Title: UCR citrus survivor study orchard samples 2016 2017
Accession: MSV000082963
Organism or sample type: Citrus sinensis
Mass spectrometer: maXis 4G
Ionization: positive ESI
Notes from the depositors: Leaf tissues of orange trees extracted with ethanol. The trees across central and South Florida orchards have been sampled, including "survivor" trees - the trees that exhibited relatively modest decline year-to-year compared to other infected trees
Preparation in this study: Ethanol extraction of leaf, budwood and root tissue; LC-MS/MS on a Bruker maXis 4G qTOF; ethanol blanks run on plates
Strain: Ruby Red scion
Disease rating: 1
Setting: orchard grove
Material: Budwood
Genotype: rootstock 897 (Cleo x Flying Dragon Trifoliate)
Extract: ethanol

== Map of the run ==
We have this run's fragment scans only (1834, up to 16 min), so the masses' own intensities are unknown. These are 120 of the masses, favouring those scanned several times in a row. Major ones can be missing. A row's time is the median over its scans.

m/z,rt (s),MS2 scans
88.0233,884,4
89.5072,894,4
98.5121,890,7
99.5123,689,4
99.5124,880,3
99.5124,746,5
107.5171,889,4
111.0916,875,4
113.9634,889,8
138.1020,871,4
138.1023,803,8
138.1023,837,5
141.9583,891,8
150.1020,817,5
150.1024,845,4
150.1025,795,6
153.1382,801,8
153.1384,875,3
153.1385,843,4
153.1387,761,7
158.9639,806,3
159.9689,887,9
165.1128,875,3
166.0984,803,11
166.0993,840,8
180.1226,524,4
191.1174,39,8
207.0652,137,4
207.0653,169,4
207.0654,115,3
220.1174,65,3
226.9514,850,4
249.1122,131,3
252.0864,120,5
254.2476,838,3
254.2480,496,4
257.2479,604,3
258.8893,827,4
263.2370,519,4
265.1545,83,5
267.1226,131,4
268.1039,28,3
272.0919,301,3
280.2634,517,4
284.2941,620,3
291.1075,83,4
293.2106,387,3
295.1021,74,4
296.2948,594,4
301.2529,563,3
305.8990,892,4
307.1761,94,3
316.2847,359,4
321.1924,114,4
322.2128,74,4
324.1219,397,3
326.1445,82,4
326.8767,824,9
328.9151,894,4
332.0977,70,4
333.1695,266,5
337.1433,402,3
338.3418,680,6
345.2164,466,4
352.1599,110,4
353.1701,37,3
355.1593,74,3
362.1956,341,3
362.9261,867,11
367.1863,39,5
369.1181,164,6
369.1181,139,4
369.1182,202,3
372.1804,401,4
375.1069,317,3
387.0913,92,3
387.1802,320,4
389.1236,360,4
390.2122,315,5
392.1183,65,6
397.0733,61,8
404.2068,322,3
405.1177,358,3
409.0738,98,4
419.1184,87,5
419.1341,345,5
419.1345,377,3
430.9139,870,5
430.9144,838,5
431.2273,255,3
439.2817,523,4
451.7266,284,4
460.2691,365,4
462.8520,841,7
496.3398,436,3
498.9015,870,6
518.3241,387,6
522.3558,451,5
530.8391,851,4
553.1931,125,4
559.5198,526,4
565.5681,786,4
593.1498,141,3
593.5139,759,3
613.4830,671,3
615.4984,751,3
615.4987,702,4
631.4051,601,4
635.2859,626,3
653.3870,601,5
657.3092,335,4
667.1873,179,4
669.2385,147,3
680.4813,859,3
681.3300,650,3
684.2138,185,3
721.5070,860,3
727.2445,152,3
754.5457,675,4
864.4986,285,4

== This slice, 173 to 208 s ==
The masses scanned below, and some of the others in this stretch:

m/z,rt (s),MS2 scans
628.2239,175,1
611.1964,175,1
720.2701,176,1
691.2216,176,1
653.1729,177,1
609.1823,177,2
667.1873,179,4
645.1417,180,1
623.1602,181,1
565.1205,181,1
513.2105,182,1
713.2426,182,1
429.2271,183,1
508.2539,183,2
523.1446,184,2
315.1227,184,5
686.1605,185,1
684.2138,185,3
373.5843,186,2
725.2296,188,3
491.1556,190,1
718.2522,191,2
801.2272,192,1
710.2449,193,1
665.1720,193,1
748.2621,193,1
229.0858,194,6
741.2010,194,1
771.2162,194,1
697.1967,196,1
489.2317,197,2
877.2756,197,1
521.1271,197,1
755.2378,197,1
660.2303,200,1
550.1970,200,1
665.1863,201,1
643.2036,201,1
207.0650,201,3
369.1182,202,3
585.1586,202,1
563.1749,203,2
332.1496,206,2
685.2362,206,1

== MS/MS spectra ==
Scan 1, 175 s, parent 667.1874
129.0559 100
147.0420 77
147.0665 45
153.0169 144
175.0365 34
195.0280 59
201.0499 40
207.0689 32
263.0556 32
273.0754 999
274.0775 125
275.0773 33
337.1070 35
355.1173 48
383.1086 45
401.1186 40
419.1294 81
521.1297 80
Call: [M+H]+ of C30H34O17; a weak lead is 6''-O-Malonylnaringin, CC1OC(OC2C(Oc3cc(O)c4c(c3)OC(c3ccc(O)cc3)CC4=O)OC(COC(=O)CC(=O)O)C(O)C2O)C(O)C(O)C1O or something close to it. Estimated probability 0.67. Likely class: Flavonoids. A better scan would help confirm this.
Peak formulas, by exact mass:
- 153.0169: C7H5O4+
- 195.0280: C9H7O5+
- 273.0754: C15H13O5+
- 355.1173: C20H19O6+

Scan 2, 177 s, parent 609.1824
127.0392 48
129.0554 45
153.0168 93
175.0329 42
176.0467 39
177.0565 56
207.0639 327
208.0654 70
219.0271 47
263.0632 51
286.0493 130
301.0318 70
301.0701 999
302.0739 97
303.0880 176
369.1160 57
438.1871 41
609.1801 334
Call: [M+H]+ of C28H32O15; a weak lead is Diosmin, COc1ccc(-c2cc(=O)c3c(O)cc(OC4OC(COC5OC(C)C(O)C(O)C5O)C(O)C(O)C4O)cc3o2)cc1O or something close to it. Estimated probability 0.62. Likely class: Flavonoids.
Peak formulas, by exact mass:
- 127.0392: C6H7O3+
- 153.0168: C7H5O4+
- 207.0639: C11H11O4+
- 301.0701: C16H13O6+
- 369.1160: C17H21O9+
- 609.1801: C28H33O15+ precursor

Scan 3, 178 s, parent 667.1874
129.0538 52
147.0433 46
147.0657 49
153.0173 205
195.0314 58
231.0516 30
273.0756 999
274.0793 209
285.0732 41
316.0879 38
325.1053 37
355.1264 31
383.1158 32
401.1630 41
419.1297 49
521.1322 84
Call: [M+H]+ of C30H34O17; a weak lead is 6''-O-Malonylnaringin, CC1OC(OC2C(Oc3cc(O)c4c(c3)OC(c3ccc(O)cc3)CC4=O)OC(COC(=O)CC(=O)O)C(O)C2O)C(O)C(O)C1O or something close to it. Estimated probability 0.52.
Structure candidates for C30H34O17 [M+H]+, most likely first:
- 6''-O-Malonylnaringin, CC1OC(OC2C(Oc3cc(O)c4c(c3)OC(c3ccc(O)cc3)CC4=O)OC(COC(=O)CC(=O)O)C(O)C2O)C(O)C(O)C1O, p=34%
- something else, p=66%
Peak formulas, by exact mass:
- 129.0538: C6H9O3+
- 147.0433: C9H7O2+
- 147.0657: C6H11O4+
- 153.0173: C7H5O4+
- 273.0756: C15H13O5+

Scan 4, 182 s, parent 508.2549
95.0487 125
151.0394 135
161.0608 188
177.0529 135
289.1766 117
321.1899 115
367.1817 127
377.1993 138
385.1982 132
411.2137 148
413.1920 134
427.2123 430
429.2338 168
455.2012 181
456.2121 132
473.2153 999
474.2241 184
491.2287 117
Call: Tentative composition C26H38NO9+. Estimated probability 0.59.
Peak formulas, by exact mass:
- 95.0487: C6H7O+
- 151.0394: C8H7O3+
- 321.1899: C15H29O7+
- 429.2338: C21H35NO8+•
- 456.2121: C26H32O7+•
- 473.2153: C26H33O8+ (H2O + NH3 lost)
- 474.2241: C26H34O8+•

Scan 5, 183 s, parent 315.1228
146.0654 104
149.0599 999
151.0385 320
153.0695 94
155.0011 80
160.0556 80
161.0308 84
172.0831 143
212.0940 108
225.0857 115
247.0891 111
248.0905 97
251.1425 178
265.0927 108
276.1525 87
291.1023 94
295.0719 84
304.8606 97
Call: Likely formula C18H18O5 ([M+H]+, ion C18H19O5+). Estimated probability 0.85.
Structure candidates for C18H18O5 [M+H]+, most likely first:
- Diethylene glycol dibenzoate, O=C(OCCOCCOC(=O)c1ccccc1)c1ccccc1, p=22%
- COc1ccc2c(c1)OC1c3cc(OC)c(OC)cc3OCC21, p=6%
- something else, p=72%
Peak formulas, by exact mass:
- 149.0599: C9H9O2+
- 151.0385: C8H7O3+
- 153.0695: C12H9+

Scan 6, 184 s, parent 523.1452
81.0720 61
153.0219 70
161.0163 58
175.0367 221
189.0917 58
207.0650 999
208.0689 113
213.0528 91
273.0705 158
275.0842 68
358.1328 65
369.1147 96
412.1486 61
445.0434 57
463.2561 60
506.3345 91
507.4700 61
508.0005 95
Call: Likely formula C24H26O13 ([M+H]+, ion C24H27O13+). A better scan would help confirm this. Estimated probability 0.84.
Peak formulas, by exact mass:
- 207.0650: C11H11O4+

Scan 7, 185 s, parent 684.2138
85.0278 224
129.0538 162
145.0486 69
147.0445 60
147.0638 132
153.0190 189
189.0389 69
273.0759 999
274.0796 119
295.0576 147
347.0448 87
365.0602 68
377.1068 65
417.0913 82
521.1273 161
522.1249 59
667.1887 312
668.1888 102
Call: [M+NH4]+ of C30H34O17; a weak lead is 6''-O-Malonylnaringin, CC1OC(OC2C(Oc3cc(O)c4c(c3)OC(c3ccc(O)cc3)CC4=O)OC(COC(=O)CC(=O)O)C(O)C2O)C(O)C(O)C1O or something close to it. Estimated probability 0.58. Likely class: Flavonoids.
Peak formulas, by exact mass:
- 85.0278: C4H5O2+
- 129.0538: C6H9O3+
- 145.0486: C6H9O4+
- 147.0445: C9H7O2+
- 147.0638: C6H11O4+
- 189.0389: C7H9O6+
- 273.0759: C15H13O5+
- 347.0448: C9H15O14+
- 377.1068: C15H21O11+
- 521.1273: C24H25O13+
- 522.1249: C23H24NO13+

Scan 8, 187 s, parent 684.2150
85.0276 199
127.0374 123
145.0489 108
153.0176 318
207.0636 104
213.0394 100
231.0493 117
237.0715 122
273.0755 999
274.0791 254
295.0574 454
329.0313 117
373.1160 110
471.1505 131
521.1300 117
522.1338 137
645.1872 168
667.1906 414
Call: Tentative composition C30H38NO17+. A better scan would help confirm this. Estimated probability 0.86.
Structure candidates for C30H34O17 [M+NH4]+, most likely first:
- 6''-O-Malonylnaringin, CC1OC(OC2C(Oc3cc(O)c4c(c3)OC(c3ccc(O)cc3)CC4=O)OC(COC(=O)CC(=O)O)C(O)C2O)C(O)C(O)C1O, p=16%
- COC(=O)CC(=O)OCC1OC(OC2=Cc3c(O)cc(O)cc3OC2c2ccc(O)cc2)C(OC2OCC(O)C(O)C2O)C(O)C1O, p=5%
- something else, p=79%
Peak formulas, by exact mass:
- 85.0276: C4H5O2+
- 145.0489: C6H9O4+
- 153.0176: C7H5O4+
- 213.0394: C9H9O6+
- 231.0493: C9H11O7+
- 273.0755: C15H13O5+
- 373.1160: C19H19NO7+•
- 471.1505: C24H25NO9+•
- 521.1300: C27H23NO10+•
- 522.1338: C24H26O13+•
- 645.1872: C27H35NO17+•

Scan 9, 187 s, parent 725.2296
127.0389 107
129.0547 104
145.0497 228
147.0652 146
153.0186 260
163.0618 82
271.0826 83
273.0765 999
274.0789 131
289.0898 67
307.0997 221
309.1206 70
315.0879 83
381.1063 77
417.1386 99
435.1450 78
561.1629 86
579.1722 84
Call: The ion is C33H41O18+. A better scan would help confirm this.

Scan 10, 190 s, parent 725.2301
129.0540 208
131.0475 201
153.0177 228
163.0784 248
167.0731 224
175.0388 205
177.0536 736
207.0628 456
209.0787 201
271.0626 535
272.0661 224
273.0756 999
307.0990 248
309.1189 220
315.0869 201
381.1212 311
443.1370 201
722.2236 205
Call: The ion is C33H41O18+. A better scan would help confirm this.

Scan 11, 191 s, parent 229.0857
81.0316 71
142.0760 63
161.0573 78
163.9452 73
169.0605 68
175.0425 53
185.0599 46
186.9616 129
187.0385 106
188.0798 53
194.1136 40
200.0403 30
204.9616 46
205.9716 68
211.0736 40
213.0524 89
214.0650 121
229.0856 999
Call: Likely formula C14H12O3 ([M+H]+, ion C14H13O3+).

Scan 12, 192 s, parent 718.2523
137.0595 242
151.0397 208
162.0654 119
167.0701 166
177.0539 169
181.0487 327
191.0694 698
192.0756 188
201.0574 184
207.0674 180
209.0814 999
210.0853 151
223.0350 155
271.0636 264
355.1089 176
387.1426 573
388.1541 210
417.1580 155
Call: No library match. No confident formula. Fragments with one fitting formula: 167.0701 C9H11O3+, 137.0595 C8H9O2+.

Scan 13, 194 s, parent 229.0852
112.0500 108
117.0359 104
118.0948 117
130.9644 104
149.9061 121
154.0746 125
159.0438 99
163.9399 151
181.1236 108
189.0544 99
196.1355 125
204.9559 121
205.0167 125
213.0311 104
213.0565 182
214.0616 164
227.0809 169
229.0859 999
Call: Tentative composition C14H13O3+. A better scan would help confirm this. Much of the strong signal is not assigned to this ion.

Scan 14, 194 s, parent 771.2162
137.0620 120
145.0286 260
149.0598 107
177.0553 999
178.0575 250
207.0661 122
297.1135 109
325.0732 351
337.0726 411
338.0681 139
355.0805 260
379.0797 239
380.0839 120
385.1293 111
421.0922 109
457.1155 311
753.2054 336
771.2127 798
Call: Tentative composition C37H39O18+. A better scan would help confirm this.

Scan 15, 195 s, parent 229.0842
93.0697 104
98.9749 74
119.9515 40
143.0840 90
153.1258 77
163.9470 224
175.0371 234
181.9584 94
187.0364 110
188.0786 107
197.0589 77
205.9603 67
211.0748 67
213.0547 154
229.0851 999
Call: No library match. No confident formula. Losses from the precursor: C3H6 to 187.0364, C3H2O3 to 143.0840. Fragments with one fitting formula: 93.0697 C7H9+.

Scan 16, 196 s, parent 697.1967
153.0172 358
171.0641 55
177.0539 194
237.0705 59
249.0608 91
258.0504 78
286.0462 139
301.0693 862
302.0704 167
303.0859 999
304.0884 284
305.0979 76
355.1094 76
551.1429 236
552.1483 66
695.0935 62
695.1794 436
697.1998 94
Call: Likely formula C31H36O18 ([M+H]+, ion C31H37O18+). Estimated probability 0.95.
Structure candidates for C31H36O18 [M+H]+, most likely first:
- COc1ccc(C2CC(=O)c3c(O)cc(OC4OC(COC(=O)CC(=O)O)C(O)C(O)C4OC4OC(C)C(O)C(O)C4O)cc3O2)cc1O (in silico), p=15%
- COc1cc(C2CC(=O)c3c(O)cc(OC4OC(COC(=O)CC(=O)O)C(O)C(O)C4OC4OC(C)C(O)C(O)C4O)cc3O2)ccc1O (in silico), p=4%
- something else, p=81%
Peak formulas, by exact mass:
- 153.0172: C7H5O4+
- 171.0641: C8H11O4+
- 177.0539: C10H9O3+
- 249.0608: C9H13O8+
- 286.0462: C15H10O6+•
- 301.0693: C16H13O6+
- 303.0859: C16H15O6+
- 355.1094: C27H15O+
- 697.1998: C31H37O18+ precursor

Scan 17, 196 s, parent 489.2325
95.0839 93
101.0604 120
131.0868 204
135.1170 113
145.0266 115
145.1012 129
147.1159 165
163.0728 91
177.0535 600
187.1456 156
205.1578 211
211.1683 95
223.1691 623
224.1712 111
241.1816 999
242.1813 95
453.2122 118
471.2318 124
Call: Tentative composition C23H37O11+. Estimated probability 0.83.
Peak formulas, by exact mass:
- 101.0604: C5H9O2+
- 135.1170: C10H15+
- 145.1012: C11H13+
- 147.1159: C11H15+
- 177.0535: C10H9O3+
- 205.1578: C14H21O+
- 211.1683: C13H23O2+
- 223.1691: C14H23O2+
- 453.2122: C23H33O9+ (2 H2O lost)

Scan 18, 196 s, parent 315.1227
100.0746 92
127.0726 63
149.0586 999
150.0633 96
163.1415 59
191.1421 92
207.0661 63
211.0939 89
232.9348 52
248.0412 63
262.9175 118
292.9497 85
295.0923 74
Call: Tentative composition C18H19O5+. Estimated probability 0.79.
Structure candidates for C18H18O5 [M+H]+, most likely first:
- Diethylene glycol dibenzoate, O=C(OCCOCCOC(=O)c1ccccc1)c1ccccc1, p=13%
- something else, p=87%
Peak formulas, by exact mass:
- 149.0586: C9H9O2+

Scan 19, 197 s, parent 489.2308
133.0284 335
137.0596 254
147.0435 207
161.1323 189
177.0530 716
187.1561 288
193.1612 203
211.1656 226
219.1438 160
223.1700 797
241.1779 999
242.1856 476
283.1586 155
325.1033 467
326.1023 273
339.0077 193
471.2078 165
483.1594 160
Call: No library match. No confident formula. Fragments with one fitting formula: 161.1323 C12H17+, 137.0596 C8H9O2+.

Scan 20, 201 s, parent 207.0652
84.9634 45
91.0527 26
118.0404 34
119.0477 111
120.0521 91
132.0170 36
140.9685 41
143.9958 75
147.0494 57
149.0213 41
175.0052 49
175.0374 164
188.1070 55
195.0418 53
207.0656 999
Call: Likely formula C11H10O4 ([M+H]+, ion C11H11O4+).

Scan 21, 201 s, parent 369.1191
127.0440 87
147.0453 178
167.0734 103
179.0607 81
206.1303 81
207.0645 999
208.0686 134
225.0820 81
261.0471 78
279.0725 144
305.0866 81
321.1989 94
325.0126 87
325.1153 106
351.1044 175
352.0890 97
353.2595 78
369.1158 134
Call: Likely formula C17H20O9 ([M+H]+, ion C17H21O9+). A better scan would help confirm this. Estimated probability 0.76.
Peak formulas, by exact mass:
- 207.0645: C11H11O4+
- 305.0866: C12H17O9+ (C5H4 lost)
- 369.1158: C17H21O9+ precursor

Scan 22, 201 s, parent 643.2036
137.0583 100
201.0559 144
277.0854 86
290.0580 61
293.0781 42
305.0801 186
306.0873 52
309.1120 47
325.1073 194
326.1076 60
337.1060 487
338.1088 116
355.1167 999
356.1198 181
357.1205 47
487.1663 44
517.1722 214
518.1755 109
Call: The ion is C32H35O14+. Estimated probability 0.98. Likely class: 2-arylbenzofuran flavonoids.
Peak formulas, by exact mass:
- 277.0854: C18H13O3+
- 305.0801: C19H13O4+
- 309.1120: C19H17O4+
- 325.1073: C19H17O5+
- 337.1060: C20H17O5+
- 355.1167: C20H19O6+
- 518.1755: C26H30O11+•

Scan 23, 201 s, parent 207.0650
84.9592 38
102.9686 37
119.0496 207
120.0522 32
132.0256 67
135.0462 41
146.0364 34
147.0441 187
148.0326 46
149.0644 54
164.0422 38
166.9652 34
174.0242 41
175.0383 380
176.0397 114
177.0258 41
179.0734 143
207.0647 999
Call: [M+H-H2O]+ of C11H12O5; best candidate, uncertain: Sinapic acid, COc1cc(C=CC(=O)O)cc(OC)c1O. A better scan would help confirm this. Estimated probability 0.55.
Structure candidates for C11H12O5 [M+H-H2O]+, most likely first:
- Sinapic acid, COc1cc(C=CC(=O)O)cc(OC)c1O, p=55%
- something else, p=45%
Peak formulas, by exact mass:
- 119.0496: C8H7O+ (C3H4O3 lost)
- 147.0441: C9H7O2+ (C2H4O2 lost)
- 175.0383: C10H7O3+ (CH4O lost)
- 207.0647: C11H11O4+ precursor

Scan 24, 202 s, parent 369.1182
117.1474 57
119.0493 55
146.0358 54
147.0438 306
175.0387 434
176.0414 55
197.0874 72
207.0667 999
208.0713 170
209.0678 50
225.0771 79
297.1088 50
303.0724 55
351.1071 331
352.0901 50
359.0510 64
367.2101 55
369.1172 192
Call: The ion is C17H21O9+. A better scan would help confirm this.

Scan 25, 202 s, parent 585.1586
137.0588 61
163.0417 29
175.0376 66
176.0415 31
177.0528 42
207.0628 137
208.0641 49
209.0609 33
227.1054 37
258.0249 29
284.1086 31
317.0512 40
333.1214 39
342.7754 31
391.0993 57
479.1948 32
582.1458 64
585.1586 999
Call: Tentative composition C27H30NaO13+. This ion alone may not settle the call.

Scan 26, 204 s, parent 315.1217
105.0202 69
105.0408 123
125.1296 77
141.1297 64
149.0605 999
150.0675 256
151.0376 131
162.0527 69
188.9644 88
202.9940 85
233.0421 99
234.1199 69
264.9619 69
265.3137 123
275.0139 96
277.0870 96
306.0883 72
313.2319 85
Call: Tentative composition C18H19O5+. A better scan would help confirm this.

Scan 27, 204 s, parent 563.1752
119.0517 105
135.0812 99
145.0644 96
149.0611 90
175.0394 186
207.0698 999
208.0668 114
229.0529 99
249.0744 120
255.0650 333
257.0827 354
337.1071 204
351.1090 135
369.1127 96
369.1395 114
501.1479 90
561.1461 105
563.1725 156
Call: Tentative composition C25H32NaO13+. A better scan would help confirm this.

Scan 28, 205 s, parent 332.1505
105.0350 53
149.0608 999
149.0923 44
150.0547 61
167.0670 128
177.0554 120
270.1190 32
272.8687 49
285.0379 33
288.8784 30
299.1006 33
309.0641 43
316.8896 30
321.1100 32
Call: Tentative composition C18H22NO5+. A better scan would help confirm this.

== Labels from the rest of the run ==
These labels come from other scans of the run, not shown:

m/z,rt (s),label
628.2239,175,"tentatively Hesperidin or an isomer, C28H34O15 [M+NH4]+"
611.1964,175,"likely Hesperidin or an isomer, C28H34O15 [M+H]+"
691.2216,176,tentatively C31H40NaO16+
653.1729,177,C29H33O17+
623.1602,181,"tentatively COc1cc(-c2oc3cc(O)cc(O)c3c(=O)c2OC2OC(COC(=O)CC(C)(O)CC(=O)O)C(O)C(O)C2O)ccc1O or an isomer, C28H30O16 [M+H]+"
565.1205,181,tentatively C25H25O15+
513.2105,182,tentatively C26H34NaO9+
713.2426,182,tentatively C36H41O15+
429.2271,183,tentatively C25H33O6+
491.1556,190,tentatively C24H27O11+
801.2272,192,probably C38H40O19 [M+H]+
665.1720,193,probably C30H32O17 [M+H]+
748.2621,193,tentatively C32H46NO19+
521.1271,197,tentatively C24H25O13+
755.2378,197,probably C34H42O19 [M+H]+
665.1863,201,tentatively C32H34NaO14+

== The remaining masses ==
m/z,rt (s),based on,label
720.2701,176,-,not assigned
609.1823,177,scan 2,"tentatively Diosmin or an isomer, C28H32O15 [M+H]+"
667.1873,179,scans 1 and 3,"tentatively 6''-O-Malonylnaringin or an isomer, C30H34O17 [M+H]+"
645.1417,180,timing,probably [M+Na]+ of the molecule that gives 623.1602 (C28H30O16)
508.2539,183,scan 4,tentatively C26H38NO9+
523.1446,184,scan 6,probably C24H26O13 [M+H]+
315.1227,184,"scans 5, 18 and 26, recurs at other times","probably C18H18O5 [M+H]+ (perhaps background, or a peak's tail)"
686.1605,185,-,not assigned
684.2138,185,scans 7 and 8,"tentatively 6''-O-Malonylnaringin or an isomer, C30H34O17 [M+NH4]+"
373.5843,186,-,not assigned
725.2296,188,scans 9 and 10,probably C33H41O18+
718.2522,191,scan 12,not assigned
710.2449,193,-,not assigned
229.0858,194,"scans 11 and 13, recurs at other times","probably C14H12O3 [M+H]+ (perhaps background, or a peak's tail)"
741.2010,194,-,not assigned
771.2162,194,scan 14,tentatively C37H39O18+
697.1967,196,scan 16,probably C31H36O18 [M+H]+
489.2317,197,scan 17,tentatively C23H37O11+
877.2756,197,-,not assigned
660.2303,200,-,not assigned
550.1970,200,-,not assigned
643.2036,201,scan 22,C32H35O14+
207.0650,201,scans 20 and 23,"tentatively Sinapic acid, C11H12O5 [M+H-H2O]+"
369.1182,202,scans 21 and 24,probably C17H20O9 [M+H]+
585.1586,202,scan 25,tentatively C27H30NaO13+
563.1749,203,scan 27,tentatively C25H32NaO13+
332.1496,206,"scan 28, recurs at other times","tentatively C18H22NO5+ (perhaps background, or a peak's tail)"
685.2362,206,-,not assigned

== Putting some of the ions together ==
- At 181 s, 2 masses probably come from one molecule, tentatively COc1cc(-c2oc3cc(O)cc(O)c3c(=O)c2OC2OC(COC(=O)CC(C)(O)CC(=O)O)C(O)C(O)C2O)ccc1O or an isomer (C28H30O16): 623.1602 [M+H]+ and 645.1417 [M+Na]+.